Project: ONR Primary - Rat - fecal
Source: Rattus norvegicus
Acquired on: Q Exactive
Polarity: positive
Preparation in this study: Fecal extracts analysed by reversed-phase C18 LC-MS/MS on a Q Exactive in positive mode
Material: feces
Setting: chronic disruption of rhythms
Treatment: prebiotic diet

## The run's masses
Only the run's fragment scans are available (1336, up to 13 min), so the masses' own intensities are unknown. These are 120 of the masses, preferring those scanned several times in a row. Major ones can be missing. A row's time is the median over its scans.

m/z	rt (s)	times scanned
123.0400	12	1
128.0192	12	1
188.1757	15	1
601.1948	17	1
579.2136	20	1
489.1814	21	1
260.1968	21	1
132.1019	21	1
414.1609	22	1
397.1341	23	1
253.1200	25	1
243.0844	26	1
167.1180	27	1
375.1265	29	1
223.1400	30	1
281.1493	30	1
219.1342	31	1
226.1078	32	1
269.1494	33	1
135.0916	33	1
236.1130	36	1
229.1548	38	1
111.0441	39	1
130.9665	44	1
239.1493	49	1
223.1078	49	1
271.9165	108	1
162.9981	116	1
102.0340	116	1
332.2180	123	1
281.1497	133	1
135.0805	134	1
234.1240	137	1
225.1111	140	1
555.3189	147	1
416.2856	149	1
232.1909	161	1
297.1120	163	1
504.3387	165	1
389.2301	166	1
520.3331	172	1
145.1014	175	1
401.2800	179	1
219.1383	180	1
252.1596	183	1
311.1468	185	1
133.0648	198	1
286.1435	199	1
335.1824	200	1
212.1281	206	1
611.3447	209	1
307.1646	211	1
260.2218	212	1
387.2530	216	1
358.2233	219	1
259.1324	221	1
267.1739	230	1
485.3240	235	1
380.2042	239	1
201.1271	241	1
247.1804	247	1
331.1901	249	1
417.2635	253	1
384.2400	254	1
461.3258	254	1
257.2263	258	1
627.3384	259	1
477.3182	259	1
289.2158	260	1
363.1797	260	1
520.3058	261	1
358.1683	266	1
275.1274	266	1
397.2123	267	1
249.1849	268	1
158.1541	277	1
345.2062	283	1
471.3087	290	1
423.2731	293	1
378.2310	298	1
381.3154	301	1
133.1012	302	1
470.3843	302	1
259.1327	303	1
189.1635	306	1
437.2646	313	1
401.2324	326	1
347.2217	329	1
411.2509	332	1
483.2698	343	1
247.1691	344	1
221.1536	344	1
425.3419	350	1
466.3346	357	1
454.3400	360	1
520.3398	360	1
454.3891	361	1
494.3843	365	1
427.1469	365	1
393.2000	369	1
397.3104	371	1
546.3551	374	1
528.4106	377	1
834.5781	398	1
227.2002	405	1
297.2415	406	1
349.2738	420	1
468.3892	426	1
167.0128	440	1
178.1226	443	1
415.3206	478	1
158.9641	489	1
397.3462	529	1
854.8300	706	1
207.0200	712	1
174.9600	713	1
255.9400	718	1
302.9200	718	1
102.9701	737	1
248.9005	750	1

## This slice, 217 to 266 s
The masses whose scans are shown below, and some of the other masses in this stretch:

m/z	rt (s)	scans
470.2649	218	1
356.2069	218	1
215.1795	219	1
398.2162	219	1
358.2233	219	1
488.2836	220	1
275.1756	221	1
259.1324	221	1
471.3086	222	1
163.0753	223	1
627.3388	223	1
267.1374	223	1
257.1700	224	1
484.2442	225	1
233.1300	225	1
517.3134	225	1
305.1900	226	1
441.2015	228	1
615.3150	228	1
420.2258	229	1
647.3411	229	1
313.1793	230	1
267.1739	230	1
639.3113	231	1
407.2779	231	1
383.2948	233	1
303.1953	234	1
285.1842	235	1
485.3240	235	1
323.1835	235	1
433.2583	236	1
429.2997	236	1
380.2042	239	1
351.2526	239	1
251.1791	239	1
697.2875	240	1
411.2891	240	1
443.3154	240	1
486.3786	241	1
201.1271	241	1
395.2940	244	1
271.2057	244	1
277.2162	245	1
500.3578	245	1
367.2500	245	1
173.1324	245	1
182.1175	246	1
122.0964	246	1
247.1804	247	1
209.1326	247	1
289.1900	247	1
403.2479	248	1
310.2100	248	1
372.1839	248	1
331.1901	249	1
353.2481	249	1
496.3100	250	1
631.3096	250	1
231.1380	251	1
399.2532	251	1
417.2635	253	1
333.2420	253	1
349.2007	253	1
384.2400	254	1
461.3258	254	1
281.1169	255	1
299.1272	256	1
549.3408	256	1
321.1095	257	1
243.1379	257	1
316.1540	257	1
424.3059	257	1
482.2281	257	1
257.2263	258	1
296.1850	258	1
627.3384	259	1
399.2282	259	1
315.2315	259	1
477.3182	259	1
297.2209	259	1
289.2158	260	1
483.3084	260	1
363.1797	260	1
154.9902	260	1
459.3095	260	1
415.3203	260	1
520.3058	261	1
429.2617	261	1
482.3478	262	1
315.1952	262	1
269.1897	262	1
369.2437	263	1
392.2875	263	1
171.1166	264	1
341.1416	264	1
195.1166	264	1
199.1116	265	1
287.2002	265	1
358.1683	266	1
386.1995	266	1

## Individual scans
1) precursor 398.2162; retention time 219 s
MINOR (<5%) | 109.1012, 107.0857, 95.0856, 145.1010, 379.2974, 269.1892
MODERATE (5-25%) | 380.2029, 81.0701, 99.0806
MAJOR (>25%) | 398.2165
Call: C18H33NNaO7+; most likely C18H33NO7 as [M+Na]+. No structure assigned. This ion alone may not settle the call. (p = 0.70).
Peaks:
- 81.0701 C6H9+
- 95.0856 C7H11+
- 99.0806 C6H11O+
- 107.0857 C8H11+
- 109.1012 C8H13+
- 145.1010 C11H13+
- 398.2165 C18H33NNaO7+ precursor

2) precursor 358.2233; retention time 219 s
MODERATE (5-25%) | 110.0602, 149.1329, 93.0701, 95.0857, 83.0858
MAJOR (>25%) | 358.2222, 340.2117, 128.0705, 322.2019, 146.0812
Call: Losses from the precursor: 2 H2O to 322.2019. Ranked ion formulas (unconfirmed): C18H32NO6+, score 0.88. The first would be C18H31NO6 as [M+H]+. Assuming C18H32NO6+: fragments: 340.2117 C18H30NO5+, 322.2019 C18H28NO4+, 149.1329 C11H17+, 146.0812 C6H12NO3+, 128.0705 C6H10NO2+, 110.0602 C6H8NO+, 95.0857 C7H11+, 93.0701 C7H9+, 83.0858 C6H11+.

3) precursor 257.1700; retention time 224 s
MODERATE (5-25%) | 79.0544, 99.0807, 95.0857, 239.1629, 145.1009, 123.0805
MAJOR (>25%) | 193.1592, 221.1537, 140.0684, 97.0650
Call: Fragments with one fitting formula: 123.0805 C8H11O+, 99.0807 C6H11O+, 97.0650 C6H9O+, 95.0857 C7H11+, 79.0544 C6H7+.

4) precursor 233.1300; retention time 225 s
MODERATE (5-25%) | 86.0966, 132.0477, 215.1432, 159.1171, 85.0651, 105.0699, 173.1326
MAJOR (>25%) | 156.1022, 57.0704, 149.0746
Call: Fragments with one fitting formula: 159.1171 C12H15+, 105.0699 C8H9+, 86.0966 C5H12N+, 85.0651 C5H9O+, 57.0704 C4H9+. Possible markers: 86.0966 (leucine or isoleucine immonium).

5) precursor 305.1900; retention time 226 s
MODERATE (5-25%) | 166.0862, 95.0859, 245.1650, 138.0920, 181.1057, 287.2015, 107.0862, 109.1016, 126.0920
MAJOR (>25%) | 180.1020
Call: Fragments with one fitting formula: 126.0920 C7H12NO+, 109.1016 C8H13+, 107.0862 C8H11+, 95.0859 C7H11+.

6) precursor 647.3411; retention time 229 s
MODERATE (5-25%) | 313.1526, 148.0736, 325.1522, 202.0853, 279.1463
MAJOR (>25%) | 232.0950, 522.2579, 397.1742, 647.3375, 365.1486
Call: C34H48N4NaO7+; most likely C34H48N4O7 as [M+Na]+. No structure assigned. (p = 0.82).
Peaks:
- 148.0736 C7H11NNaO+
- 202.0853 C10H10N4O+•
- 232.0950 C11H15NNaO3+
- 313.1526 C16H22N2NaO3+
- 397.1742 C20H26N2NaO5+
- 522.2579 C27H37N3NaO6+
- 647.3375 C34H48N4NaO7+ precursor

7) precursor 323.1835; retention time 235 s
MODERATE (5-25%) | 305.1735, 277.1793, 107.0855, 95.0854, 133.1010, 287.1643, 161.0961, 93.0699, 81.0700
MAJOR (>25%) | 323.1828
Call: Losses from the precursor: H2O to 305.1735, CH2O2 to 277.1793. Fragments with one fitting formula: 133.1010 C10H13+, 107.0855 C8H11+, 95.0854 C7H11+, 93.0699 C7H9+, 81.0700 C6H9+.

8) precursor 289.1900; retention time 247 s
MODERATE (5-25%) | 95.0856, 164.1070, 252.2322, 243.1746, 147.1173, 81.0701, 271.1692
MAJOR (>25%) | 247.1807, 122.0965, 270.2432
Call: Best ion formula, uncertain: C17H25N2O2+. A better scan would help confirm this. (p = 0.90).
Peaks:
- 81.0701 C6H9+
- 95.0856 C7H11+
- 122.0965 C8H12N+
- 147.1173 C11H15+
- 164.1070 C10H14NO+
- 247.1807 C15H23N2O+ (C2H2O lost)

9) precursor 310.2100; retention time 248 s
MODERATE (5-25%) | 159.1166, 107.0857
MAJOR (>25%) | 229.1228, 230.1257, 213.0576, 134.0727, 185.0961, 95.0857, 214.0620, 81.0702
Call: Fragments with one fitting formula: 107.0857 C8H11+, 95.0857 C7H11+, 81.0702 C6H9+.

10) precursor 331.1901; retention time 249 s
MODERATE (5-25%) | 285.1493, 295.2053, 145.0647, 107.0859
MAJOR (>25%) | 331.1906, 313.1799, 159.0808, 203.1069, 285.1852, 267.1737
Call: Ion formula C20H27O4+; adduct and structure open. (p = 1.00). Likely class: Prenol lipids.
Peaks:
- 107.0859 C8H11+
- 145.0647 C10H9O+
- 159.0808 C11H11O+
- 203.1069 C13H15O2+
- 267.1737 C19H23O+ (CH2O2 + H2O lost)
- 285.1493 C18H21O3+ (C2H6O lost)
- 285.1852 C19H25O2+ (CH2O2 lost)
- 313.1799 C20H25O3+ (H2O lost)
- 331.1906 C20H27O4+ precursor

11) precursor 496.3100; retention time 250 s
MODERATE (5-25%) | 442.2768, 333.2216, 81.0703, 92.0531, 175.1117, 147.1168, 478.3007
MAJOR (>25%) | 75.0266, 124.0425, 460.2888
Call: C27H46NO5S+; most likely C27H45NO5S as [M+H]+. No structure assigned. (p = 0.90). Likely class: Steroids and steroid derivatives.
Peaks:
- 75.0266 C3H7S+
- 81.0703 C6H9+
- 92.0531 C3H10NS+
- 124.0425 C3H10NO2S+
- 147.1168 C11H15+
- 175.1117 C12H15O+
- 333.2216 C24H29O+
- 442.2768 C27H40NO2S+ (3 H2O lost)
- 460.2888 C27H42NO3S+ (2 H2O lost)
- 478.3007 C27H44NO4S+ (H2O lost)
Possible structures for C27H45NO5S [M+H]+ (probability):
- CSCCNC(=O)CCC(C)C1CCC2C3C(=O)C(O)C4CC(O)CCC4(C)C3CC(O)C12C (in silico): 0.13
- CSCCNC(=O)CCC(C)C1CCC2C3C(O)CC4CC(O)CCC4(C)C3C(=O)C(O)C12C (in silico): 0.03
- not listed: 0.84

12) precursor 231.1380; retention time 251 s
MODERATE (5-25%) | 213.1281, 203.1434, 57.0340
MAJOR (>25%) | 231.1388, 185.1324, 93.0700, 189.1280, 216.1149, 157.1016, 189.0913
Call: Ion formula C15H19O2+; adduct and structure open. (p = 1.00).
Peaks:
- 57.0340 C3H5O+
- 93.0700 C7H9+
- 157.1016 C12H13+ (C3H6O2 lost)
- 185.1324 C14H17+ (CH2O2 lost)
- 189.0913 C12H13O2+ (C3H6 lost)
- 189.1280 C13H17O+ (C2H2O lost)
- 203.1434 C14H19O+ (CO lost)
- 213.1281 C15H17O+ (H2O lost)
- 216.1149 C14H16O2+•
- 231.1388 C15H19O2+ precursor

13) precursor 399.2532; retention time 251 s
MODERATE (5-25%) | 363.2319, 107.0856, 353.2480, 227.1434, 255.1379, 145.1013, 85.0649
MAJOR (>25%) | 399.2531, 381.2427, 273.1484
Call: Ion formula C25H35O4+; adduct and structure open. (p = 1.00). Likely class: Prenol lipids.
Peaks:
- 85.0649 C5H9O+
- 107.0856 C8H11+
- 145.1013 C11H13+
- 227.1434 C16H19O+
- 255.1379 C17H19O2+
- 273.1484 C17H21O3+
- 353.2480 C24H33O2+ (CH2O2 lost)
- 363.2319 C25H31O2+ (2 H2O lost)
- 381.2427 C25H33O3+ (H2O lost)
- 399.2531 C25H35O4+ precursor

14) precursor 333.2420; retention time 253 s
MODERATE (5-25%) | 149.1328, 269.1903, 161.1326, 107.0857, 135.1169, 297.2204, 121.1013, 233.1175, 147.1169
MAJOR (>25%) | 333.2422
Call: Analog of 9-acetyl-17-hydroxy-10,14-dimethyl-20-oxahexacyclo[11.9.0.0<2,10>.0<4,9>.0<14, 19>.0<19,21>]docosane (CC(=O)C12CCCCC1CC1C3CC4OC45CC(O)CCC5(C)C3CCC12C); mass difference -54.0470, -C4H6. Likely C21H32O3, observed as [M+H]+. The scaffold is a hypothesis.
Peaks:
- 107.0857 C8H11+
- 121.1013 C9H13+
- 135.1169 C10H15+
- 147.1169 C11H15+
- 149.1328 C11H17+
- 161.1326 C12H17+
- 297.2204 C21H29O+ (2 H2O lost)
- 333.2422 C21H33O3+ precursor

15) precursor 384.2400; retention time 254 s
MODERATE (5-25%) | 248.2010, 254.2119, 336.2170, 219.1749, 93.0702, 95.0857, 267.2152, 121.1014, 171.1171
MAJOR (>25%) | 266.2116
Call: Best ion formula, uncertain: C20H34NO6+. (p = 0.76).
Peaks:
- 93.0702 C7H9+
- 95.0857 C7H11+
- 121.1014 C9H13+
- 171.1171 C13H15+
- 219.1749 C15H23O+
- 248.2010 C16H26NO+
- 254.2119 C15H28NO2+
- 266.2116 C16H28NO2+
- 336.2170 C19H30NO4+ (CH4O2 lost)

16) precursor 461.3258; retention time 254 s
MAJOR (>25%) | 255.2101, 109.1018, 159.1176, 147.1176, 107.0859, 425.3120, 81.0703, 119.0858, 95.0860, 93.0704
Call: Best ion formula, uncertain: C28H45O5+. (p = 0.88).
Peaks:
- 81.0703 C6H9+
- 93.0704 C7H9+
- 95.0860 C7H11+
- 107.0859 C8H11+
- 109.1018 C8H13+
- 119.0858 C9H11+
- 147.1176 C11H15+
- 159.1176 C12H15+
- 255.2101 C19H27+

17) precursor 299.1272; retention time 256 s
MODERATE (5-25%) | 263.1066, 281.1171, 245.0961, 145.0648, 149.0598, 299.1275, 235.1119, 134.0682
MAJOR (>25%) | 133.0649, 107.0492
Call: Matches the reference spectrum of Enterolactone. Formula C18H18O4, ion [M+H]+, structure O=C1OCC(Cc2cccc(O)c2)C1Cc1cccc(O)c1. Class: Lignans, neolignans and related compounds / Furanoid lignans.
Peaks:
- 107.0492 C7H7O+
- 133.0649 C9H9O+
- 145.0648 C10H9O+
- 149.0598 C9H9O2+
- 235.1119 C17H15O+ (CH2O2 + H2O lost)
- 245.0961 C18H13O+ (3 H2O lost)
- 263.1066 C18H15O2+ (2 H2O lost)
- 281.1171 C18H17O3+ (H2O lost)
- 299.1275 C18H19O4+ precursor

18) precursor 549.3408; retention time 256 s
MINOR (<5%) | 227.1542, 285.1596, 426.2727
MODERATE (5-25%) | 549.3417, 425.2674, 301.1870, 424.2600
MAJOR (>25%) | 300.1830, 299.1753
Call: Best ion formula, uncertain: C32H45N4O4+. A better scan would help confirm this. (p = 0.68).
Peaks:
- 299.1753 C18H23N2O2+
- 300.1830 C18H24N2O2+•
- 424.2600 C25H34N3O3+
- 549.3417 C32H45N4O4+ precursor

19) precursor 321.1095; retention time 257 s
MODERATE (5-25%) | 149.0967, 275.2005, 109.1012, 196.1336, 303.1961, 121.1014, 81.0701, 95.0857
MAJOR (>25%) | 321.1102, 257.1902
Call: Elutes with scan 17, and together they fit one molecule, C18H18O4, as [M+H]+ there and [M+Na]+ here. The ion is then C18H18NaO4+.
Peaks:
- 81.0701 C6H9+
- 95.0857 C7H11+
- 109.1012 C8H13+
- 121.1014 C9H13+
- 149.0967 C10H13O+
- 321.1102 C18H18NaO4+ precursor
Possible structures for C18H18O4 [M+Na]+ (probability):
- metochalcone, COc1ccc(C=CC(=O)c2ccc(OC)cc2OC)cc1: 0.21
- 5,7-dimethoxy-8-methyl-2-phenyl-2,3-dihydrochromen-4-one, COc1cc(OC)c2c(c1C)OC(c1ccccc1)CC2=O: 0.03
- not listed: 0.76

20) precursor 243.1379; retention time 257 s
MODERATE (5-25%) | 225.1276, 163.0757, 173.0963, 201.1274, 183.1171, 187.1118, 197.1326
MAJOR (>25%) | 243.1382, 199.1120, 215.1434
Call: Ion formula C16H19O2+; adduct and structure open. (p = 1.00).
Peaks:
- 163.0757 C10H11O2+ (C6H8 lost)
- 173.0963 C12H13O+ (C4H6O lost)
- 183.1171 C14H15+ (C2H4O2 lost)
- 187.1118 C13H15O+ (C3H4O lost)
- 197.1326 C15H17+ (CH2O2 lost)
- 199.1120 C14H15O+ (C2H4O lost)
- 201.1274 C14H17O+ (C2H2O lost)
- 215.1434 C15H19O+ (CO lost)
- 225.1276 C16H17O+ (H2O lost)
- 243.1382 C16H19O2+ precursor

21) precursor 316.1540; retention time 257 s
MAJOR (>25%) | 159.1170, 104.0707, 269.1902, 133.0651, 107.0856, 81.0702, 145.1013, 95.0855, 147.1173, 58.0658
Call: Elutes with scan 17, and together they fit one molecule, C18H18O4, as [M+H]+ there and [M+NH4]+ here. That would make the ion C18H22NO4+.
Peaks:
- 81.0702 C6H9+
- 95.0855 C7H11+
- 107.0856 C8H11+
- 133.0651 C9H9O+
- 145.1013 C11H13+
- 147.1173 C11H15+
- 159.1170 C12H15+

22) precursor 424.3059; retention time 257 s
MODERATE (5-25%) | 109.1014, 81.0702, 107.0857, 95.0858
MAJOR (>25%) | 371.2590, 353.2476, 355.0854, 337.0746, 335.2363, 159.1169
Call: [M+NH4]+ of C24H38O5; probably 3-Dehydrocholic acid, CC(CCC(=O)O)C1CCC2C3C(O)CC4CC(=O)CCC4(C)C3CC(O)C12C or a near isomer. (p = 0.82). Likely class: Steroids and steroid derivatives.
Peaks:
- 81.0702 C6H9+
- 95.0858 C7H11+
- 107.0857 C8H11+
- 109.1014 C8H13+
- 159.1169 C12H15+
- 335.2363 C24H31O+
- 353.2476 C24H33O2+
- 371.2590 C24H35O3+ (2 H2O + NH3 lost)
Possible structures for C24H38O5 [M+NH4]+ (probability):
- 3-Dehydrocholic acid, CC(CCC(=O)O)C1CCC2C3C(O)CC4CC(=O)CCC4(C)C3CC(O)C12C: 0.50
- 6beta,12alpha-Dihydroxy-3-oxo-5beta-cholan-24-oic Acid, CC(CCC(=O)O)C1CCC2C3CC(O)C4CC(=O)CCC4(C)C3CC(O)C12C: 0.05
- CC(CCC(=O)O)C1CCC2C3C(=O)CC4CC(O)CCC4(C)C3C(O)CC12C: 0.05
- CC(CCC(=O)O)C1CCC2C3CCC4CC(O)CC(=O)C4(C)C3CC(O)C12C: 0.04
- not listed: 0.36

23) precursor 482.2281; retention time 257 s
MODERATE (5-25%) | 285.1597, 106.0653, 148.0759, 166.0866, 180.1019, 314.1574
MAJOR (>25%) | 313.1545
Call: Fragments with one fitting formula: 106.0653 C7H8N+. Ranked ion formulas (unconfirmed): C22H38NNaO7P+, score 0.29.

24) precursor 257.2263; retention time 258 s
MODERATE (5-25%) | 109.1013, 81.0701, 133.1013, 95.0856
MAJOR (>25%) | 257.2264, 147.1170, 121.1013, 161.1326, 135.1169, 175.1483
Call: Ion formula C19H29+; adduct and structure open. (p = 1.00). Likely class: Steroids and steroid derivatives.
Peaks:
- 81.0701 C6H9+
- 95.0856 C7H11+
- 109.1013 C8H13+
- 121.1013 C9H13+
- 133.1013 C10H13+
- 135.1169 C10H15+
- 147.1170 C11H15+
- 161.1326 C12H17+ (C7H12 lost)
- 175.1483 C13H19+ (C6H10 lost)
- 257.2264 C19H29+ precursor
Possible structures (probability):
- Androstane-3,17-diol, CC12CCC3C(CCC4CC(O)CCC43C)C1CCC2O as [M+H-2H2O]+: 0.08
- CC12CCCC1C1CC=C3CC(O)CCC3(C)C1CC2 as [M+H-H2O]+: 0.08
- CC12CCCC=C1CCC1C2CCC2(C)C(O)CCC12 as [M+H-H2O]+: 0.08
- not listed: 0.76

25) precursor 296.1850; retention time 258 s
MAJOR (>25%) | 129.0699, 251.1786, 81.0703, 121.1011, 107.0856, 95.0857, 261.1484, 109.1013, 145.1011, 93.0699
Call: C16H26NO4+; most likely C16H22O4 as [M+NH4]+. No structure assigned. (p = 0.73).
Peaks:
- 81.0703 C6H9+
- 93.0699 C7H9+
- 95.0857 C7H11+
- 107.0856 C8H11+
- 109.1013 C8H13+
- 121.1011 C9H13+
- 129.0699 C10H9+
- 145.1011 C11H13+
- 261.1484 C16H21O3+ (H2O + NH3 lost)

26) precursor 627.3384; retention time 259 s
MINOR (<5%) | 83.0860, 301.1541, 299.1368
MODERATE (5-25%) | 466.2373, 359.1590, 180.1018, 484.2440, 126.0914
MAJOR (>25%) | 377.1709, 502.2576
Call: Best ion formula, uncertain: C33H47N4O8+. (p = 0.63).
Peaks:
- 83.0860 C6H11+
- 126.0914 C7H12NO+
- 180.1018 C10H14NO2+
- 301.1541 C17H21N2O3+
- 359.1590 C19H23N2O5+
- 377.1709 C19H25N2O6+
- 466.2373 C31H32NO3+
- 484.2440 C26H34N3O6+

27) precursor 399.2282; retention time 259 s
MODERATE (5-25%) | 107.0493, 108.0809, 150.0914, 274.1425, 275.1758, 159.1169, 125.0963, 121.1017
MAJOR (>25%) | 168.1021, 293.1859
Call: C23H31N2O4+; most likely C23H30N2O4 as [M+H]+. No structure assigned. (p = 0.82).
Peaks:
- 107.0493 C7H7O+
- 108.0809 C7H10N+
- 121.1017 C9H13+
- 125.0963 C8H13O+
- 150.0914 C9H12NO+
- 159.1169 C12H15+
- 168.1021 C9H14NO2+
- 275.1758 C16H23N2O2+
- 293.1859 C16H25N2O3+

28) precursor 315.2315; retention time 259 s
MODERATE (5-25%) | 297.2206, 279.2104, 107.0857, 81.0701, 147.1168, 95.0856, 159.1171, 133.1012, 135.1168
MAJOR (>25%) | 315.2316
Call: Ion formula C21H31O2+; adduct and structure open. (p = 1.00).
Peaks:
- 81.0701 C6H9+
- 95.0856 C7H11+
- 107.0857 C8H11+
- 133.1012 C10H13+
- 135.1168 C10H15+
- 147.1168 C11H15+
- 159.1171 C12H15+
- 279.2104 C21H27+ (2 H2O lost)
- 297.2206 C21H29O+ (H2O lost)
- 315.2316 C21H31O2+ precursor

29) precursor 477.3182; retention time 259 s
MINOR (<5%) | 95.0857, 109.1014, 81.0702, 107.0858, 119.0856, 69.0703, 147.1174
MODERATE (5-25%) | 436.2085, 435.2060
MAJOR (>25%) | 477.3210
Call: Fragments with one fitting formula: 147.1174 C11H15+, 119.0856 C9H11+, 109.1014 C8H13+, 107.0858 C8H11+, 95.0857 C7H11+, 81.0702 C6H9+, 69.0703 C5H9+.

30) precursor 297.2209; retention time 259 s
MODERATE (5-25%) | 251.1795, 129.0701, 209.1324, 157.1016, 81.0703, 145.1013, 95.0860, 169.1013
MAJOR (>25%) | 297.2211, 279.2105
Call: Ion formula C21H29O+; adduct and structure open. (p = 1.00). Likely class: Steroids and steroid derivatives.
Peaks:
- 81.0703 C6H9+
- 95.0860 C7H11+
- 129.0701 C10H9+
- 145.1013 C11H13+
- 157.1016 C12H13+
- 169.1013 C13H13+
- 209.1324 C16H17+ (C5H12O lost)
- 251.1795 C19H23+ (C2H6O lost)
- 279.2105 C21H27+ (H2O lost)
- 297.2211 C21H29O+ precursor

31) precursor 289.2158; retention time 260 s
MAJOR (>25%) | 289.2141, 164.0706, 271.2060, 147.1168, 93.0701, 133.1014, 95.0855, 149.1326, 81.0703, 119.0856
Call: Losses from the precursor: H2O to 271.2060. Fragments with one fitting formula: 149.1326 C11H17+, 147.1168 C11H15+, 133.1014 C10H13+, 119.0856 C9H11+, 95.0855 C7H11+, 93.0701 C7H9+, 81.0703 C6H9+.

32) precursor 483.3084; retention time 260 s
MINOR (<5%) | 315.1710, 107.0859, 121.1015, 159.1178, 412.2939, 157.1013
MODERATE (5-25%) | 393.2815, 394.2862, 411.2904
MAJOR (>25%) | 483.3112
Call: Best ion formula, uncertain: C28H44NaO5+. This ion alone may not settle the call. (p = 0.61).
Peaks:
- 107.0859 C8H11+
- 121.1015 C9H13+
- 157.1013 C12H13+
- 159.1178 C12H15+
- 411.2904 C27H39O3+
- 483.3112 C28H44NaO5+ precursor

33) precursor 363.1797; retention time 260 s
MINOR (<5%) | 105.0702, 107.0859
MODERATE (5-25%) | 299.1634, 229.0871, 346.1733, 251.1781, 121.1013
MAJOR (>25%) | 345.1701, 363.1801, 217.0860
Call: C20H27O6+; most likely C20H26O6 as [M+H]+. No structure assigned. (p = 0.94).
Peaks:
- 105.0702 C8H9+
- 107.0859 C8H11+
- 121.1013 C9H13+
- 217.0860 C13H13O3+
- 229.0871 C14H13O3+
- 299.1634 C19H23O3+ (CH2O2 + H2O lost)
- 345.1701 C20H25O5+ (H2O lost)
- 363.1801 C20H27O6+ precursor
Possible structures for C20H26O6 [M+H]+ (probability):
- CC(CO)c1c(O)c(O)c2c(c1O)C(=O)C(=O)C1C(C)(C)CCCC21C: 0.07
- CC(O)Cc1c(O)c(O)c2c(c1O)C(=O)C(=O)C1C(C)(C)CCCC21C: 0.03
- not listed: 0.90

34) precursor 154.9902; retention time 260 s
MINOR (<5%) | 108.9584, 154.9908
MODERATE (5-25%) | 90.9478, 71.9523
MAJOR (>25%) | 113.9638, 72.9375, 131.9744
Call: Reads as inorganic or metal-containing ion. (p = 0.80)

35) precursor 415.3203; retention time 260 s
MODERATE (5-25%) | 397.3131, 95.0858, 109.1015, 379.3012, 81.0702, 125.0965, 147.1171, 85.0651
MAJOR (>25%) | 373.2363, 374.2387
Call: Ion formula C27H43O3+; adduct and structure open. (p = 0.99). Likely class: Steroids and steroid derivatives.
Peaks:
- 81.0702 C6H9+
- 85.0651 C5H9O+
- 95.0858 C7H11+
- 109.1015 C8H13+
- 125.0965 C8H13O+
- 147.1171 C11H15+
- 379.3012 C27H39O+ (2 H2O lost)

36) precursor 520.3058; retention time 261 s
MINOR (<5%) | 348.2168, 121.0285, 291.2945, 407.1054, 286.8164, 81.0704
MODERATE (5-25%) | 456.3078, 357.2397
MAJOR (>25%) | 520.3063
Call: Best ion formula, uncertain: C27H47NNaO5S+. (p = 0.71).
Peaks:
- 81.0704 C6H9+
- 121.0285 C7H5O2+
- 348.2168 C20H30NO4+
- 357.2397 C21H34NaO3+
- 456.3078 C26H43NNaO4+ (CH4OS lost)
- 520.3063 C27H47NNaO5S+ precursor

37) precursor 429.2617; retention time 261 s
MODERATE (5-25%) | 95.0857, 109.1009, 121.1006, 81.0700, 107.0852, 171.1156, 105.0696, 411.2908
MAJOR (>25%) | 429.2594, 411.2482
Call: Comes out with scan 22, and together they fit one molecule, C24H38O5, as [M+NH4]+ there and [M+Na]+ here. So this ion is probably C24H38NaO5+.
Peaks:
- 81.0700 C6H9+
- 95.0857 C7H11+
- 105.0696 C8H9+
- 107.0852 C8H11+
- 109.1009 C8H13+
- 121.1006 C9H13+
- 429.2594 C24H38NaO5+ precursor
Possible structures for C24H38O5 [M+Na]+ (probability):
- 3beta,7alpha,12alpha-Trihydroxychol-5-en-24-oic Acid, CC(CCC(=O)O)C1CCC2C3C(O)C=C4CC(O)CCC4(C)C3CC(O)C12C: 0.18
- not listed: 0.82

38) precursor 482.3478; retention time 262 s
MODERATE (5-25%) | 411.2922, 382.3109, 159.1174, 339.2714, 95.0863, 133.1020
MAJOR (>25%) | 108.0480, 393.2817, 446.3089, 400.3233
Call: Best ion formula, uncertain: C27H48NO6+. This ion alone may not settle the call.

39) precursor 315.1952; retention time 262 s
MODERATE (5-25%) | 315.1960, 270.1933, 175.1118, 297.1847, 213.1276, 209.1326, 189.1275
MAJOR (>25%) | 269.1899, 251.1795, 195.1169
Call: Ion formula C20H27O3+; adduct and structure open. (p = 1.00). Likely class: Prenol lipids.
Peaks:
- 175.1118 C12H15O+
- 189.1275 C13H17O+
- 195.1169 C15H15+
- 209.1326 C16H17+
- 213.1276 C15H17O+
- 251.1795 C19H23+ (CH2O2 + H2O lost)
- 269.1899 C19H25O+ (CH2O2 lost)
- 297.1847 C20H25O2+ (H2O lost)
- 315.1960 C20H27O3+ precursor

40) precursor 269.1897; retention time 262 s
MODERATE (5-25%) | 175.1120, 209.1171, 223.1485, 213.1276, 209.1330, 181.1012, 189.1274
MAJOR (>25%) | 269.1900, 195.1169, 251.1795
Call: Ion formula C19H25O+; adduct and structure open. (p = 1.00).
Peaks:
- 175.1120 C12H15O+ (C7H10 lost)
- 181.1012 C14H13+ (C5H12O lost)
- 189.1274 C13H17O+ (C6H8 lost)
- 195.1169 C15H15+ (C4H10O lost)
- 209.1330 C16H17+ (C3H8O lost)
- 213.1276 C15H17O+ (C4H8 lost)
- 223.1485 C17H19+ (C2H6O lost)
- 251.1795 C19H23+ (H2O lost)
- 269.1900 C19H25O+ precursor

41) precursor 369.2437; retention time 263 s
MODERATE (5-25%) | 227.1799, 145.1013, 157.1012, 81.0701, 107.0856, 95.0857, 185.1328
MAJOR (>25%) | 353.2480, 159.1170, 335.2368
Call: Level 3: related to the [M+H-H2O]+ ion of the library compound, CC(C=CC(=O)O)C1CCC2C3C(=O)CC4CC(O)CCC4(C)C3CCC12C, with -H2 (-2.0157 Da). That gives C24H33O3+. Treat the relationship as a lead only.
Peaks:
- 107.0856 C8H11+
- 145.1013 C11H13+
- 157.1012 C12H13+
- 159.1170 C12H15+
- 185.1328 C14H17+
- 227.1799 C17H23+

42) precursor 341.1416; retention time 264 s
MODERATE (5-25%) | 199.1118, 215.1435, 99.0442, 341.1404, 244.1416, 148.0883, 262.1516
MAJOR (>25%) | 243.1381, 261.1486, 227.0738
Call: Best ion formula, uncertain: C17H25O5S+. This ion alone may not settle the call. (p = 0.89).
Peaks:
- 99.0442 C5H7O2+
- 199.1118 C14H15O+
- 215.1435 C15H19O+
- 227.0738 C11H15O3S+
- 243.1381 C16H19O2+
- 261.1486 C16H21O3+ (CH4O2S lost)
- 341.1404 C17H25O5S+ precursor

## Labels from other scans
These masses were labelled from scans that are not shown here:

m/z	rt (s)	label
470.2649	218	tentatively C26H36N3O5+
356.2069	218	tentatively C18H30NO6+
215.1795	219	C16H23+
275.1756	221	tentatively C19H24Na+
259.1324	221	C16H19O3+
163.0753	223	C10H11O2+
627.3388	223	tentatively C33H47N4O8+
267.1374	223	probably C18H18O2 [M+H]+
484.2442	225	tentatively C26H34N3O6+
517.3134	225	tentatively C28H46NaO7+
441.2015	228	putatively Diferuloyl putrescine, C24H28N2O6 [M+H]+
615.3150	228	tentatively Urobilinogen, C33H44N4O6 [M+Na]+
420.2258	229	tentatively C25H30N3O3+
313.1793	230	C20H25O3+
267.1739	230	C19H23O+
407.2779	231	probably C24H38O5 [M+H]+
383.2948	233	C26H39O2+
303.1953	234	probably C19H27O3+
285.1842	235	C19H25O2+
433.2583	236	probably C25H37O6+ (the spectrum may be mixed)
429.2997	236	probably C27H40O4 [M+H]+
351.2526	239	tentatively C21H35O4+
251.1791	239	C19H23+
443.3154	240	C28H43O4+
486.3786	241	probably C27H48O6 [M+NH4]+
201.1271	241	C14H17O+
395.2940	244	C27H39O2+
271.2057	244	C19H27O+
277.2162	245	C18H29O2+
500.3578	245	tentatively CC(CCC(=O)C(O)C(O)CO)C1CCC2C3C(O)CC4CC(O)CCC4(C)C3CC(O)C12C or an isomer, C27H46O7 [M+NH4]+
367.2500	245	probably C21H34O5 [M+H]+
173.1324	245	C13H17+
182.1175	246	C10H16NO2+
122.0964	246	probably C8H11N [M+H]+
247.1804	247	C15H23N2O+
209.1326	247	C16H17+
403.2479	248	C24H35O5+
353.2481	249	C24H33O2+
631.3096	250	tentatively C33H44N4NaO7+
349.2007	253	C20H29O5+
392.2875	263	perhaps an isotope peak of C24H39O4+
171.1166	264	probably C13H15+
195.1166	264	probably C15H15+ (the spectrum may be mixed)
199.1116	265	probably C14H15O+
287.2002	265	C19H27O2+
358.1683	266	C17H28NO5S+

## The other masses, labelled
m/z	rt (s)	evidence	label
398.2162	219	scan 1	probably C18H33NO7 [M+Na]+
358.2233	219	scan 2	no label
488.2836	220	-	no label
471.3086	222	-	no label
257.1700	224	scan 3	no label
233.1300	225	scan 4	no label
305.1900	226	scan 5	no label
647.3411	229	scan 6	probably C34H48N4O7 [M+Na]+
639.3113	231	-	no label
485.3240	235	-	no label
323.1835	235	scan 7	no label
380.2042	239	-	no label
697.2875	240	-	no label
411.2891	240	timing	probably [M+H-H2O]+ of the molecule that gives 429.2997 (C27H40O4)
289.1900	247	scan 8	tentatively C17H25N2O2+
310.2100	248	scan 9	no label
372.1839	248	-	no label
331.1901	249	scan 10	C20H27O4+
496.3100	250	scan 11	probably C27H45NO5S [M+H]+
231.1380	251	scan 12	C15H19O2+
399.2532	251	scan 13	C25H35O4+
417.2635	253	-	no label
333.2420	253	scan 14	probably C21H32O3 [M+H]+
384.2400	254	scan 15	tentatively C20H34NO6+
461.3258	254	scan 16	tentatively C28H45O5+
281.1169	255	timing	probably [M+H-H2O]+ of the molecule that gives 299.1272 (putatively Enterolactone)
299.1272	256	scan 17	putatively Enterolactone, C18H18O4 [M+H]+
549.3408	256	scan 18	tentatively C32H45N4O4+
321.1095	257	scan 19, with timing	probably [M+Na]+ of the molecule that gives 299.1272 (putatively Enterolactone)
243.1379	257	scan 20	C16H19O2+
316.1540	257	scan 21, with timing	probably [M+NH4]+ of the molecule that gives 299.1272 (putatively Enterolactone)
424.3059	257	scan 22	likely 3-Dehydrocholic acid or an isomer, C24H38O5 [M+NH4]+
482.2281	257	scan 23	no label
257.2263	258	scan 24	C19H29+
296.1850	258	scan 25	probably C16H22O4 [M+NH4]+
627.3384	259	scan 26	tentatively C33H47N4O8+
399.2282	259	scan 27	probably C23H30N2O4 [M+H]+
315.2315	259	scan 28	C21H31O2+
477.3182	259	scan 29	no label
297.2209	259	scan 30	C21H29O+
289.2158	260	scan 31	no label
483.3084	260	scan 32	tentatively C28H44NaO5+
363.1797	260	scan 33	probably C20H26O6 [M+H]+
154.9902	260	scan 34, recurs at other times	probably an inorganic or metal-containing ion (perhaps background, or a peak's tail)
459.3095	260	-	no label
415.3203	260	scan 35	C27H43O3+
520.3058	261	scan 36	tentatively C27H47NNaO5S+
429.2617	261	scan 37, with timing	probably [M+Na]+ of the molecule that gives 424.3059 (likely 3-Dehydrocholic acid or an isomer)
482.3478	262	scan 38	tentatively C27H48NO6+
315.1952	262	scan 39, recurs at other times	C20H27O3+ (perhaps background, or a peak's tail)
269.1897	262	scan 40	C19H25O+
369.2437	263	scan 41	C24H33O3+
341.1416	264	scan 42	tentatively C17H25O5S+
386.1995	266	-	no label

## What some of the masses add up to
- At 236 s, 2 masses probably come from one molecule, C27H40O4: 429.2997 [M+H]+ and 411.2891 [M+H-H2O]+.
- At 256 s, 4 masses probably come from one molecule, putatively Enterolactone (C18H18O4): 299.1272 [M+H]+, 321.1095 [M+Na]+, 316.1540 [M+NH4]+ and 281.1169 [M+H-H2O]+.
- At 257 s, 2 masses probably come from one molecule, likely 3-Dehydrocholic acid or an isomer (C24H38O5): 424.3059 [M+NH4]+ and 429.2617 [M+Na]+.